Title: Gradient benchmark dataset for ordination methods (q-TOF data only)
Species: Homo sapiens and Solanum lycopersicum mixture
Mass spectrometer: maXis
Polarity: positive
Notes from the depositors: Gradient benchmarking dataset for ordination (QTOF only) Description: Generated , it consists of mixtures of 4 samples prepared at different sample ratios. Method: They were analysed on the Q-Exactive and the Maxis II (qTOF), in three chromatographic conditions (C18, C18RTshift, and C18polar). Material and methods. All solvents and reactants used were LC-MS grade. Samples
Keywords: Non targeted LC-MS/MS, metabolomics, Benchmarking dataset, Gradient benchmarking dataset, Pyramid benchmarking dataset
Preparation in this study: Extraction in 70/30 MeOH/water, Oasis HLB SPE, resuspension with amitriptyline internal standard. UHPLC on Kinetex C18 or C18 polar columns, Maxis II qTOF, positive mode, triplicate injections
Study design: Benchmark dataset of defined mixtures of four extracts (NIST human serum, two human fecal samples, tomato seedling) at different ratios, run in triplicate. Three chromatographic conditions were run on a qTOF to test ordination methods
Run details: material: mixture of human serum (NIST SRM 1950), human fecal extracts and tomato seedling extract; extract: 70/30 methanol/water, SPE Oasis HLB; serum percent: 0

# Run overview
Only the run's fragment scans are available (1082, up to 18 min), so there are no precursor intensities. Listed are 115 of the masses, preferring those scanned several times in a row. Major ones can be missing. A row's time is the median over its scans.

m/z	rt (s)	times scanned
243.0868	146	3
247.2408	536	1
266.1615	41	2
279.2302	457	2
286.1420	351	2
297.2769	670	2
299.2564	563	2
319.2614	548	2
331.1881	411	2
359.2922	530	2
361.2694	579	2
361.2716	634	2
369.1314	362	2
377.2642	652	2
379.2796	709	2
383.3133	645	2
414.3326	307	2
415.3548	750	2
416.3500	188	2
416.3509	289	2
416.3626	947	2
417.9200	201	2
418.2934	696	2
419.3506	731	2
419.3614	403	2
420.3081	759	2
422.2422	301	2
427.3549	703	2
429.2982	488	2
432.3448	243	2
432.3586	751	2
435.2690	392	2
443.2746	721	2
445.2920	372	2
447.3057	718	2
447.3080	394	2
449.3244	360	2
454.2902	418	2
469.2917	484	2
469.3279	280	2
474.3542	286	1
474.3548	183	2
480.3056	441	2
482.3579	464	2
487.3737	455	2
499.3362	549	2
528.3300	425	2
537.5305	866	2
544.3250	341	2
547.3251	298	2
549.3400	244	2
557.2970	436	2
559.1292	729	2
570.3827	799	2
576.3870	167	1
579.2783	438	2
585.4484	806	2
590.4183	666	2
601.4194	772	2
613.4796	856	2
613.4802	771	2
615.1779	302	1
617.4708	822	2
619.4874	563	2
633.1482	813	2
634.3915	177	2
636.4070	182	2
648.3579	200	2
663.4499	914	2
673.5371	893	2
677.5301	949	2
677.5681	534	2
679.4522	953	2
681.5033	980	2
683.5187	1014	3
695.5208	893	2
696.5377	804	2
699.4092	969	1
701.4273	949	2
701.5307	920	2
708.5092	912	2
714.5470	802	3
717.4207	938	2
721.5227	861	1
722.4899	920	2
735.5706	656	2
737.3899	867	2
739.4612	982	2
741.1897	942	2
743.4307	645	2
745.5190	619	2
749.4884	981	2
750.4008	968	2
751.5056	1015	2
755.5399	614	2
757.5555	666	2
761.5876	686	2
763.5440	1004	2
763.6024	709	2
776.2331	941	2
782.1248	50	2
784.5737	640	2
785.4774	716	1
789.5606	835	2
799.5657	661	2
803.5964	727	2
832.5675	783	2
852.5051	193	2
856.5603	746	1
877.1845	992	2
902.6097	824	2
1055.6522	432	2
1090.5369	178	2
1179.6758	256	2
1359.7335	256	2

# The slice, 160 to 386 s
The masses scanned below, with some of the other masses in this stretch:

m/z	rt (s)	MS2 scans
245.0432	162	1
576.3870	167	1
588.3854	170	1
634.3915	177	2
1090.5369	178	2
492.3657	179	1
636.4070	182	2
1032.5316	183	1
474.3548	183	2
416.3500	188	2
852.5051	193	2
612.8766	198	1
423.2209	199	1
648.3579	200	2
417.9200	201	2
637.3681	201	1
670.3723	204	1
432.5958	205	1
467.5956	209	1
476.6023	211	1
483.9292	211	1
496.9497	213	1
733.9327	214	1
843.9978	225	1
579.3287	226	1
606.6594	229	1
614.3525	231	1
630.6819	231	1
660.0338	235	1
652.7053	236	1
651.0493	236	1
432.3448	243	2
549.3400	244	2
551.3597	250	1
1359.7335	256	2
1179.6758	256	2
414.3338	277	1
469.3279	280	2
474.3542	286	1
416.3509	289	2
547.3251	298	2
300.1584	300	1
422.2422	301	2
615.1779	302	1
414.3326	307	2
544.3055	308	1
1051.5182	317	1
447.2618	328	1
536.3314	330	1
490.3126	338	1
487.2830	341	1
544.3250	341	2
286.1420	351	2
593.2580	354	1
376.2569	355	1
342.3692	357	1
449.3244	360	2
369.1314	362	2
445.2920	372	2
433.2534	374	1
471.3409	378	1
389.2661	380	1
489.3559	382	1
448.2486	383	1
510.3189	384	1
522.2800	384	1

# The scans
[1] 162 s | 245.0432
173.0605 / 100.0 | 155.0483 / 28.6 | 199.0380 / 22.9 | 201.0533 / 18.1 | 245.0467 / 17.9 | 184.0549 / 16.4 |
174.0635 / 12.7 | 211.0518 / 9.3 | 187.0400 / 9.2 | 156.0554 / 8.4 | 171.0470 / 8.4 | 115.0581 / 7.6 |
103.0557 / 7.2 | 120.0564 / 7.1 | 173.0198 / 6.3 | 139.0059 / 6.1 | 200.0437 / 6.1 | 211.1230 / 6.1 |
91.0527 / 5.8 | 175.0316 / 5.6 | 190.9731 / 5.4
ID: Ion formula C13H9O5+; adduct and structure open.

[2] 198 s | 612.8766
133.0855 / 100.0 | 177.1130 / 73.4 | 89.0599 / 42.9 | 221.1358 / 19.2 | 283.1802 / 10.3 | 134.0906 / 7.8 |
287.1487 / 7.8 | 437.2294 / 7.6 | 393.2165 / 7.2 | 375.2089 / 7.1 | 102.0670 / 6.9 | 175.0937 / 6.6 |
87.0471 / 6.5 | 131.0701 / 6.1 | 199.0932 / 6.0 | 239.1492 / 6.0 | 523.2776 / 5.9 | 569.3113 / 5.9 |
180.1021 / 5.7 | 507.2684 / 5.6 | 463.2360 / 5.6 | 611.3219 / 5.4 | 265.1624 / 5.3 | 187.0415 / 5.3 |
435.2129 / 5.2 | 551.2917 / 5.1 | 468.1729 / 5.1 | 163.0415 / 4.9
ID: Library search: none. No confident formula. Low-mass fragments fit 133.0855 C6H13O3+, 131.0701 C6H11O3+, 89.0599 C4H9O2+. Commonly read as 133.0855 (polyethylene glycol unit), 89.0599 (polyethylene glycol unit), though other structures fit.

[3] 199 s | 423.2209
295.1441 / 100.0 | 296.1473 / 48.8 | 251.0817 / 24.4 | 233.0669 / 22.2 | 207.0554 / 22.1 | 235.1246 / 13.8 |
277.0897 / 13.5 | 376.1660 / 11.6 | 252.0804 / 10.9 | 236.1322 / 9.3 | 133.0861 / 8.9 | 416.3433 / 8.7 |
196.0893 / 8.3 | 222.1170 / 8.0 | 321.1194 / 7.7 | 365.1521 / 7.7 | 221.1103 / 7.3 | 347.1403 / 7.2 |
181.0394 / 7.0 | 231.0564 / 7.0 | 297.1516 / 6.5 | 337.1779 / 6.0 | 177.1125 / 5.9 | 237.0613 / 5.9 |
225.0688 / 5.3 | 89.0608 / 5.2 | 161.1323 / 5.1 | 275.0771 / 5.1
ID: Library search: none. No confident formula. Low-mass fragments fit 161.1323 C12H17+, 133.0861 C6H13O3+.

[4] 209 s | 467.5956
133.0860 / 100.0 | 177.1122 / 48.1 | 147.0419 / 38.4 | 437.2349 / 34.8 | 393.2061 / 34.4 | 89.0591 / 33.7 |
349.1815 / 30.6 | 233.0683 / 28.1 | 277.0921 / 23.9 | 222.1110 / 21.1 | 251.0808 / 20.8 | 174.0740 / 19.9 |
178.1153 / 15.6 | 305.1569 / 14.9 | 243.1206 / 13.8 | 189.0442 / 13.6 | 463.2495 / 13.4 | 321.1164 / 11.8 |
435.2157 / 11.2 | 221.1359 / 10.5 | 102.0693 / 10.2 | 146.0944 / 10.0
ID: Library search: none. No confident formula. Low-mass fragments fit 133.0860 C6H13O3+, 89.0591 C4H9O2+. Commonly read as 133.0860 (polyethylene glycol unit), 89.0591 (polyethylene glycol unit), though other structures fit.

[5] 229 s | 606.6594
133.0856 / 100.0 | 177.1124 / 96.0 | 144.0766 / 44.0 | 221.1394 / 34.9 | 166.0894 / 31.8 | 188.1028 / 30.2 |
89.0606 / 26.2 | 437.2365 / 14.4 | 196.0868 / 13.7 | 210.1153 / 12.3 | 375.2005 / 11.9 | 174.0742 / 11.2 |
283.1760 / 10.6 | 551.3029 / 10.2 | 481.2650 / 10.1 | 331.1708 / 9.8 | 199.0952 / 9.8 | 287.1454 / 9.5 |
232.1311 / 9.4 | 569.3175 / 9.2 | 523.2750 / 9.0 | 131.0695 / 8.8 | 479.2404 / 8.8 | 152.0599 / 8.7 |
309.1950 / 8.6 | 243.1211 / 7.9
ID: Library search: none. No confident formula. Low-mass fragments fit 144.0766 C5H10N3O2+, 133.0856 C6H13O3+. Commonly read as 133.0856 (polyethylene glycol unit), though other structures fit.

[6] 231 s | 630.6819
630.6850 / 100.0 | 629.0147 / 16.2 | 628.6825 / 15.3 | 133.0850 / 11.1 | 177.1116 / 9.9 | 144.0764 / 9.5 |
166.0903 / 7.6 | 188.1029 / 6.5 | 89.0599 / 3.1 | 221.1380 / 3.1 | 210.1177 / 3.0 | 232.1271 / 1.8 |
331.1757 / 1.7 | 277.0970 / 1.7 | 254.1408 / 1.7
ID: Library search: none. No confident formula. Low-mass fragments fit 144.0764 C5H10N3O2+, 89.0599 C4H9O2+. Commonly read as 89.0599 (polyethylene glycol unit), though other structures fit.

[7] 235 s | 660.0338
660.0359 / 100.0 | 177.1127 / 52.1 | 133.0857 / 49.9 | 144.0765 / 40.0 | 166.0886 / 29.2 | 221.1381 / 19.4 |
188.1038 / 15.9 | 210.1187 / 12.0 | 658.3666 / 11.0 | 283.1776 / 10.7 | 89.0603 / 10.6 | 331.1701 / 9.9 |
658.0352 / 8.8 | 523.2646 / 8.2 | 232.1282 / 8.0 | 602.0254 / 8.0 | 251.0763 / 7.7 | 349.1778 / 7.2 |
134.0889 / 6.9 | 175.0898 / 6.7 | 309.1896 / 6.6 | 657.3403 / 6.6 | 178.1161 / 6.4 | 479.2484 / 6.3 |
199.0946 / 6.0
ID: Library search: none. No confident formula. Low-mass fragments fit 144.0765 C5H10N3O2+, 133.0857 C6H13O3+. Commonly read as 133.0857 (polyethylene glycol unit), though other structures fit.

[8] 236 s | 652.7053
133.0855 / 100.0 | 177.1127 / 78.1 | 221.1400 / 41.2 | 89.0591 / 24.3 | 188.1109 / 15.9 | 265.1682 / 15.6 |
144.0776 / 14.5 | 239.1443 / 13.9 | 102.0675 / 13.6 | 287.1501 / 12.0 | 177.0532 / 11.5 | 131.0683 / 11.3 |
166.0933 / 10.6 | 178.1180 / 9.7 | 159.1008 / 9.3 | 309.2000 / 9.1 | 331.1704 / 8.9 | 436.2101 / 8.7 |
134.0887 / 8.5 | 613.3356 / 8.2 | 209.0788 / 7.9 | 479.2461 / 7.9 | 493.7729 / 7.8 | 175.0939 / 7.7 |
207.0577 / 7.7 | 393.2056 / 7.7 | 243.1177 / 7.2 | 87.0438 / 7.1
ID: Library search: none. No confident formula. Low-mass fragments fit 133.0855 C6H13O3+, 89.0591 C4H9O2+, 87.0438 C4H7O2+. Commonly read as 133.0855 (polyethylene glycol unit), 89.0591 (polyethylene glycol unit), though other structures fit.

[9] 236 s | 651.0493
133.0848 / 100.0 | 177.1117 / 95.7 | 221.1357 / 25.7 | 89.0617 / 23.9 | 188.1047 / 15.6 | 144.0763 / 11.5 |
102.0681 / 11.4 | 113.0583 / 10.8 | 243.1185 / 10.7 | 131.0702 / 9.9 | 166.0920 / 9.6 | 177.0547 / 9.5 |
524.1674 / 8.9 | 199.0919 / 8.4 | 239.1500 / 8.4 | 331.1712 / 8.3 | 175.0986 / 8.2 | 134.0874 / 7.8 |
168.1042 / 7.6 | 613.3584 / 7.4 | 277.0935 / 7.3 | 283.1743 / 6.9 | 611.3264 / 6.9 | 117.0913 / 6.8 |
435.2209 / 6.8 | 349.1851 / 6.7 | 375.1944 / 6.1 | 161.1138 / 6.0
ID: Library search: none. No confident formula. Low-mass fragments fit 144.0763 C5H10N3O2+, 131.0702 C6H11O3+, 117.0913 C6H13O2+.

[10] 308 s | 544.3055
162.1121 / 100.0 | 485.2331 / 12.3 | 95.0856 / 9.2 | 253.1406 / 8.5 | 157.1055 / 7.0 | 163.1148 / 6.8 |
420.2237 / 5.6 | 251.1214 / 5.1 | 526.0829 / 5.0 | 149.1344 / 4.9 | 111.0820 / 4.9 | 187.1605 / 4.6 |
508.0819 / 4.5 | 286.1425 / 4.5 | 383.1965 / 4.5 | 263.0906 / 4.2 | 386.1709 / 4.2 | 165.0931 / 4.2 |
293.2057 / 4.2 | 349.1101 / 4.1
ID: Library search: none. No confident formula. Losses from the precursor: C3H9N to 485.2331. Low-mass fragments fit 162.1121 C7H16NO3+, 95.0856 C7H11+.

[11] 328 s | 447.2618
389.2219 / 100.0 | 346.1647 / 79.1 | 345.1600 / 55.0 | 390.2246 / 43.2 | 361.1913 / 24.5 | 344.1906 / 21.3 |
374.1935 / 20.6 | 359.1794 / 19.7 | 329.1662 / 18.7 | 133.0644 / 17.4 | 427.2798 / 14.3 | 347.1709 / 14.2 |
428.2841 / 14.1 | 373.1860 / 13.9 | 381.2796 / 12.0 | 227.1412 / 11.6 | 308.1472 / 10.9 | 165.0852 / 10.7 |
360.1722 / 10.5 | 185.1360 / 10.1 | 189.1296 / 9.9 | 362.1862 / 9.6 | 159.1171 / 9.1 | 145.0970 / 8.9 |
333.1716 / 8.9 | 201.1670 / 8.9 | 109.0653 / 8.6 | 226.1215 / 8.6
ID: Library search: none. No confident formula. Low-mass fragments fit 159.1171 C12H15+, 145.0970 C6H13N2O2+.

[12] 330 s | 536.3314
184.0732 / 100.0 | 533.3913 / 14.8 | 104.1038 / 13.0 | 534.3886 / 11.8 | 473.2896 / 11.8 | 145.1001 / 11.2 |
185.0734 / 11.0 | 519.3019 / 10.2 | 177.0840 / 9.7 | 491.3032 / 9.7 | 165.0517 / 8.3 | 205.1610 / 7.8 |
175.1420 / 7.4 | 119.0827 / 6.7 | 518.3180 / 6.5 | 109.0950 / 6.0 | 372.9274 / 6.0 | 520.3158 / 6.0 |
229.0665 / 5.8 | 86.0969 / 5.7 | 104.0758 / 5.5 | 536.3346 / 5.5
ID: Ion C26H51NO8P+, likely [M+H]+ of C26H50NO8P; structure open. Likely class: Glycerophospholipids.
Peak formulas, by exact mass:
  536.3346 C26H51NO8P+ (precursor)
  473.2896 C24H44NO6P+•
  184.0732 C5H15NO4P+
  145.1001 C11H13+
  86.0969 C5H12N+

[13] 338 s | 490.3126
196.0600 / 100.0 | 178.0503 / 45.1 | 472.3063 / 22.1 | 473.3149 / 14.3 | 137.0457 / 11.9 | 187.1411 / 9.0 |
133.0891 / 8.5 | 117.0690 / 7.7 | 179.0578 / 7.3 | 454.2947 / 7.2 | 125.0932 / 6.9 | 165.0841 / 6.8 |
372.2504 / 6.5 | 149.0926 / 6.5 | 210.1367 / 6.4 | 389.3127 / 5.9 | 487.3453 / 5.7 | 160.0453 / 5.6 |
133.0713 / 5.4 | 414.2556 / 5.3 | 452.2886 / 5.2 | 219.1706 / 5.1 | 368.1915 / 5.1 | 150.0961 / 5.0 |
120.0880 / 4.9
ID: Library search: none. No confident formula. Low-mass fragments fit 137.0457 C5H5N4O+, 117.0690 C9H9+.

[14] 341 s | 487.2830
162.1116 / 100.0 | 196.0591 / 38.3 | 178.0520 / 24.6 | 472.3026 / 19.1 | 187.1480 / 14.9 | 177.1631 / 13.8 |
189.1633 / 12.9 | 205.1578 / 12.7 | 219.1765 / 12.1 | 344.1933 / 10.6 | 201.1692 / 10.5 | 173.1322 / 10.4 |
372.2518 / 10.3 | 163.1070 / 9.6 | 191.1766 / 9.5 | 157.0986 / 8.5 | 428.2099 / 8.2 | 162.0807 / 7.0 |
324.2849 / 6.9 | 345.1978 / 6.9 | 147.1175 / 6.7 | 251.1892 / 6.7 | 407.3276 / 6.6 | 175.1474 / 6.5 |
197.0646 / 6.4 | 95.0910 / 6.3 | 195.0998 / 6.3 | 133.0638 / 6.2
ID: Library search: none. No confident formula. Low-mass fragments fit 173.1322 C13H17+, 163.1070 C6H15N2O3+.

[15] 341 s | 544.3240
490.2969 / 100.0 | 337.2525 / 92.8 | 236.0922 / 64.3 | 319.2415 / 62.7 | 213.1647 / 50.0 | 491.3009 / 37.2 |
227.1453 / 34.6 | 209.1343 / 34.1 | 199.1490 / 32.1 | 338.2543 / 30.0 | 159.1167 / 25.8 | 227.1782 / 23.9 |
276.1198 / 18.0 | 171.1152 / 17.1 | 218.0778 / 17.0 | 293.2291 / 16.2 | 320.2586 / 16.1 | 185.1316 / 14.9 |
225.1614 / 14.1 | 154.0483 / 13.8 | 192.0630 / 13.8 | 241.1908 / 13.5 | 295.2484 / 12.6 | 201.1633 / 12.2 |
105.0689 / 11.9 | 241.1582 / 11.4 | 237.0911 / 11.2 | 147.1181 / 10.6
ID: Ion C31H46NO7+, likely [M+H]+ of C31H45NO7; structure open. Likely class: Steroids and steroid derivatives.
Possible structures for C31H45NO7 [M+H]+ (probability):
  0.19 CC(CCC(=O)Nc1ccc(O)c(C(=O)O)c1)C1CCC2C3C(O)CC4CC(O)CCC4(C)C3CC(O)C12C (in silico)
  0.81 not listed
Peak formulas, by exact mass:
  337.2525 C24H33O+
  320.2586 C20H34NO2+
  319.2415 C24H31+
  241.1582 C17H21O+
  237.0911 C16H13O2+
  236.0922 C12H14NO4+
  227.1782 C17H23+
  201.1633 C15H21+
  185.1316 C14H17+
  159.1167 C12H15+
  105.0689 C8H9+

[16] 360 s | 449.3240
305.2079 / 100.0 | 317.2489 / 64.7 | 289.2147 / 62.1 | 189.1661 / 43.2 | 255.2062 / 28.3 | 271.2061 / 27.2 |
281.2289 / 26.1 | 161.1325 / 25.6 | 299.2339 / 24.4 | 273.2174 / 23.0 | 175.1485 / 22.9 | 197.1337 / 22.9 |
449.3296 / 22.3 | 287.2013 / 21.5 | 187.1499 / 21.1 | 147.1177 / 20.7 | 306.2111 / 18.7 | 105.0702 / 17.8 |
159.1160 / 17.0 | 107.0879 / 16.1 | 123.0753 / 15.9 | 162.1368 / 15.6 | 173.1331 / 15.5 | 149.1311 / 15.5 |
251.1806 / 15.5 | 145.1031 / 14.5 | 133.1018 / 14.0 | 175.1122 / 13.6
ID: Ion formula C27H45O5+; adduct and structure open. This scan alone may not settle the call.

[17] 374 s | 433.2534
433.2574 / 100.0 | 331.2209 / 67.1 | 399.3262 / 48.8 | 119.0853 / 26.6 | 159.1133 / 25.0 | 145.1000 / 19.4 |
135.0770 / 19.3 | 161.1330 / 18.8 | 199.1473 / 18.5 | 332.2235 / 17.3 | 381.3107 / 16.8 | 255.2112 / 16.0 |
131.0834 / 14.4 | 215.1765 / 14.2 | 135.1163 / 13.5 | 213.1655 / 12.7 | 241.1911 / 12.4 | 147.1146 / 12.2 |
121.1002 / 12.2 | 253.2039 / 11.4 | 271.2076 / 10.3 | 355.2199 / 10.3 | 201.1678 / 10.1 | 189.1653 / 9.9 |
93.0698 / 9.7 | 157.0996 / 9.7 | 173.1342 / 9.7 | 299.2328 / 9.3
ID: Tentative composition C23H38NaO6+.

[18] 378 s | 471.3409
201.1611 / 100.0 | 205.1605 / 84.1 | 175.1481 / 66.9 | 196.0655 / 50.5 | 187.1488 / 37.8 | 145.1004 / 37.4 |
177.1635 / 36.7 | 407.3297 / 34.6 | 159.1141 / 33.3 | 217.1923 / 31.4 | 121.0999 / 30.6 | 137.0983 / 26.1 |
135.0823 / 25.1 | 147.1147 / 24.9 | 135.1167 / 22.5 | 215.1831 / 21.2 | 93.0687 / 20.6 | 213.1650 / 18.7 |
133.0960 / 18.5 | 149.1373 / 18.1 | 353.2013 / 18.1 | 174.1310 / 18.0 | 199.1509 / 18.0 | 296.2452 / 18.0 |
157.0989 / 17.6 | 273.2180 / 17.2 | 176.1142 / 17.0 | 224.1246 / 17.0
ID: Tentative composition C28H48NaO4+.

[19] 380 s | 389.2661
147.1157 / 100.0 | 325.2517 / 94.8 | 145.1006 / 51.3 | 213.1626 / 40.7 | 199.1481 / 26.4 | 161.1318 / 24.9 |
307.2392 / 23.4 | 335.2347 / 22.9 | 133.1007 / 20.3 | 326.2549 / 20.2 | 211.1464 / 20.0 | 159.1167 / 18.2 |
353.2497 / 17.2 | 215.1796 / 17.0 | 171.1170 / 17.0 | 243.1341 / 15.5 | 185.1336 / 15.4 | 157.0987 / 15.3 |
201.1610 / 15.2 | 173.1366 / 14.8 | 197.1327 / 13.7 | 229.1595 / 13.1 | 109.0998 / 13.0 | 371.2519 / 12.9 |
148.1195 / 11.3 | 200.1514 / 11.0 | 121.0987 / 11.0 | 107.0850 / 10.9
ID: [M+H]+ of C24H36O4; a weak lead is 3,12-Diketocholanic acid, CC(CCC(=O)O)C1CCC2C3CCC4CC(=O)CCC4(C)C3CC(=O)C12C or something close to it. Likely class: Steroids and steroid derivatives.
Possible structures for C24H36O4 [M+H]+ (probability):
  0.40 3,12-Diketocholanic acid, CC(CCC(=O)O)C1CCC2C3CCC4CC(=O)CCC4(C)C3CC(=O)C12C
  0.03 7,12-Dioxo-5beta-cholan-24-oic acid, CC(CCC(=O)O)C1CCC2C3C(=O)CC4CCCCC4(C)C3CC(=O)C12C
  0.57 not listed
Peak formulas, by exact mass:
  325.2517 C23H33O+
  215.1796 C16H23+
  213.1626 C16H21+
  199.1481 C15H19+
  197.1327 C15H17+
  171.1170 C13H15+
  161.1318 C12H17+
  159.1167 C12H15+
  147.1157 C11H15+
  145.1006 C11H13+
  133.1007 C10H13+
  107.0850 C8H11+

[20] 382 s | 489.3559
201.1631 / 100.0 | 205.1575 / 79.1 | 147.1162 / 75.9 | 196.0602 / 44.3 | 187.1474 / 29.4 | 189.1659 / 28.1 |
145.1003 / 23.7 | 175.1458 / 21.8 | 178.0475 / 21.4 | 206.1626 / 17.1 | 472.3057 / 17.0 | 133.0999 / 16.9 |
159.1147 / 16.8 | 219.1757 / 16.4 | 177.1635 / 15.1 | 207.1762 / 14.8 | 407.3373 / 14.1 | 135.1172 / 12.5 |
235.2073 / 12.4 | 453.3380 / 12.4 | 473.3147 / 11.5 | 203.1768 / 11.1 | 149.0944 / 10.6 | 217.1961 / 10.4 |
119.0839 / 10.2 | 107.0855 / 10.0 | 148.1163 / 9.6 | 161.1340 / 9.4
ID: Tentative composition C30H49O5+. Another ion of the same compound would help confirm this.
Peak formulas, by exact mass:
  205.1575 C14H21O+
  201.1631 C15H21+
  187.1474 C14H19+
  177.1635 C13H21+
  147.1162 C11H15+
  145.1003 C11H13+
  135.1172 C10H15+
  107.0855 C8H11+

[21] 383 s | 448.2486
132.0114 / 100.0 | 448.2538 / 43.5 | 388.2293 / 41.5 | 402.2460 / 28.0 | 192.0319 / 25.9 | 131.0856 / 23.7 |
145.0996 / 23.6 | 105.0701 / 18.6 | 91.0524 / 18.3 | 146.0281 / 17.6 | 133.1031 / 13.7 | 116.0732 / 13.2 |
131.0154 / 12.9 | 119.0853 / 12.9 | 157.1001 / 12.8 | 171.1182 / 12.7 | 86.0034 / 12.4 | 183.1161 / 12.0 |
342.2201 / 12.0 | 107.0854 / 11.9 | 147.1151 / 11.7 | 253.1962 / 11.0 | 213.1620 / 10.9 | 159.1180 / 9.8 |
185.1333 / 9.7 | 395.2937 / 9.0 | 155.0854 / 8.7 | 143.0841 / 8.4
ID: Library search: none. Tentative formulas, best first: C25H38NO4S+ 0.39. Losses from the precursor: CH2O2 to 402.2460, C2H4O2 to 388.2293. Low-mass fragments fit 155.0854 C12H11+, 131.0856 C10H11+, 119.0853 C9H11+, 107.0854 C8H11+, 105.0701 C8H9+.

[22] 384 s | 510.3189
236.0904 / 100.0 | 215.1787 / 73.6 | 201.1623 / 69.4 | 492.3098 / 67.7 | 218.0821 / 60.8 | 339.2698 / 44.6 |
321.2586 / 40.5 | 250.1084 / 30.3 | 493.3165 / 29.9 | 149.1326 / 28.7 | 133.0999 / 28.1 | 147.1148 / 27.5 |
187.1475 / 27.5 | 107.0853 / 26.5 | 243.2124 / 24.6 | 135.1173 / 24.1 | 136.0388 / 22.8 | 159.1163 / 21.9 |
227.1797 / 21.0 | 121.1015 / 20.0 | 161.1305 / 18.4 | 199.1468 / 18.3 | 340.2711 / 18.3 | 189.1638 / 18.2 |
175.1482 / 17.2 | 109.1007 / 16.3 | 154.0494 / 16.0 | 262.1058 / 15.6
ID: Tentative composition C31H44NO5+.
Possible structures for C31H45NO6 [M+H-H2O]+ (probability):
  0.20 CC(CCC(=O)Nc1ccc(O)c(C(=O)O)c1)C1CCC2C3CCC4CC(O)CCC4(C)C3CC(O)C12C (in silico)
  0.80 not listed
Peak formulas, by exact mass:
  493.3165 C31H43NO4+•
  492.3098 C31H42NO4+
  262.1058 C14H16NO4+
  236.0904 C12H14NO4+
  227.1797 C17H23+
  215.1787 C16H23+
  199.1468 C15H19+
  189.1638 C14H21+
  187.1475 C14H19+
  175.1482 C13H19+
  159.1163 C12H15+
  154.0494 C7H8NO3+
  149.1326 C11H17+
  136.0388 C7H6NO2+
  135.1173 C10H15+
  121.1015 C9H13+
  109.1007 C8H13+
  107.0853 C8H11+

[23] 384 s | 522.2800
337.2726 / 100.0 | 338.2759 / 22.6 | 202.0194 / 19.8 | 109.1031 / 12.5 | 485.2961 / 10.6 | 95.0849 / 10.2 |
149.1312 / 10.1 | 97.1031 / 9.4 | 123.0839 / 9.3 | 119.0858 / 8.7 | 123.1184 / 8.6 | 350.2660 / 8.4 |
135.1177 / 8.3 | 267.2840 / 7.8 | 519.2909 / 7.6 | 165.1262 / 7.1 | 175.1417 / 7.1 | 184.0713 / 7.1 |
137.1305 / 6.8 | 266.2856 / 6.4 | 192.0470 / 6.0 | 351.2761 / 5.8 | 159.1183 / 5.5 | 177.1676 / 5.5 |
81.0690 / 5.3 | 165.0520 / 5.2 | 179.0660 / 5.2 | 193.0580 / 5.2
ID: Tentative composition C24H45NO9P+. Likely class: Glycerophospholipids.
Peak formulas, by exact mass:
  337.2726 C21H37O3+
  165.1262 C11H17O+
  149.1312 C11H17+
  119.0858 C9H11+
  95.0849 C7H11+
  81.0690 C6H9+

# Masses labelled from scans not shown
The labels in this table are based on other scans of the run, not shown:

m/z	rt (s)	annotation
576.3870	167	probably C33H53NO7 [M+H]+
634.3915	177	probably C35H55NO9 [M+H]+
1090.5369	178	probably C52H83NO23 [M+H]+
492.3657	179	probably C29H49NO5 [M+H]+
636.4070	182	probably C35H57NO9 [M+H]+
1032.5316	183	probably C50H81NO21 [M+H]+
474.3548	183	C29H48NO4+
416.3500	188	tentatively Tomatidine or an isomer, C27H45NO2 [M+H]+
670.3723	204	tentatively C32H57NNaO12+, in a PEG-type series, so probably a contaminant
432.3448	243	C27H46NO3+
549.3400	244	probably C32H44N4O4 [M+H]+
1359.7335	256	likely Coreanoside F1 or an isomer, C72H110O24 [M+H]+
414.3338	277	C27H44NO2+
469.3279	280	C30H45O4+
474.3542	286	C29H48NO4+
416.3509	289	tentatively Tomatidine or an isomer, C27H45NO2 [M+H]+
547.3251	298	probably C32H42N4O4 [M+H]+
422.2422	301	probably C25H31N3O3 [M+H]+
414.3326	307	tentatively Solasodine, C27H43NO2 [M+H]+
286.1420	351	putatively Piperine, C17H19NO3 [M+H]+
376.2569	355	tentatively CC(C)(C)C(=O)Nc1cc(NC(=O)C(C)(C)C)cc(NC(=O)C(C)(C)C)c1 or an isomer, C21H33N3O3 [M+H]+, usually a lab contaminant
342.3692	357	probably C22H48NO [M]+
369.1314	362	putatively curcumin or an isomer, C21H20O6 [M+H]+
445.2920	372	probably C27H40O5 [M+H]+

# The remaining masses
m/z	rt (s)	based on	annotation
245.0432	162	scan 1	probably C13H9O5+
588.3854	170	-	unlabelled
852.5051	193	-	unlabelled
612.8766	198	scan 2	unlabelled
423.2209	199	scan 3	unlabelled
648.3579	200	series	probably a PEG-type polymer or detergent, in a series 44.026 Da apart in neutral mass
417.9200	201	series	probably a PEG-type polymer or detergent, in a series 44.026 Da apart in neutral mass
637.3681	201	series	probably a PEG-type polymer or detergent, in a series 44.026 Da apart in neutral mass
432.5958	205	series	probably a PEG-type polymer or detergent, in a series 44.026 Da apart in neutral mass
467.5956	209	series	probably a PEG-type polymer or detergent, in a series 44.026 Da apart in neutral mass
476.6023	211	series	probably a PEG-type polymer or detergent, in a series 44.026 Da apart in neutral mass
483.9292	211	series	probably a PEG-type polymer or detergent, in a series 44.026 Da apart in neutral mass
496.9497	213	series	probably a PEG-type polymer or detergent, in a series 44.026 Da apart in neutral mass
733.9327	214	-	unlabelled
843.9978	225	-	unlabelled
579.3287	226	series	probably a PEG-type polymer or detergent, in a series 44.026 Da apart in neutral mass
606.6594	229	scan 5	unlabelled
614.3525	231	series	probably a PEG-type polymer or detergent, in a series 44.026 Da apart in neutral mass
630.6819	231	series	probably a PEG-type polymer or detergent, in a series 44.026 Da apart in neutral mass
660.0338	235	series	probably a PEG-type polymer or detergent, in a series 44.026 Da apart in neutral mass
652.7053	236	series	probably a PEG-type polymer or detergent, in a series 44.026 Da apart in neutral mass
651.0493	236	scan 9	unlabelled
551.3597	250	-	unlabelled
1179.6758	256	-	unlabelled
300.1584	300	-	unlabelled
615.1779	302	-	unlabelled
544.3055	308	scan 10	unlabelled
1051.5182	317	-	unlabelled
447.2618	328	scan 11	unlabelled
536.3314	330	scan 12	probably C26H50NO8P [M+H]+
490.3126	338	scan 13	unlabelled
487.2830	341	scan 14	unlabelled
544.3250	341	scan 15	probably C31H45NO7 [M+H]+
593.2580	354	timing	probably [2M+Na]+ of the molecule that gives 286.1420 (putatively Piperine)
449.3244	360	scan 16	probably C27H45O5+
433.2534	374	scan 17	tentatively C23H38NaO6+
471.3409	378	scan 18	tentatively C28H48NaO4+
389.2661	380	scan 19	tentatively 3,12-Diketocholanic acid or an isomer, C24H36O4 [M+H]+
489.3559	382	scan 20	tentatively C30H49O5+
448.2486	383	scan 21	unlabelled
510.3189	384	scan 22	tentatively C31H44NO5+
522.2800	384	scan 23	tentatively C24H45NO9P+

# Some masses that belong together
- At 351 s, 2 masses probably come from one molecule, putatively Piperine (C17H19NO3): 286.1420 [M+H]+ and 593.2580 [2M+Na]+.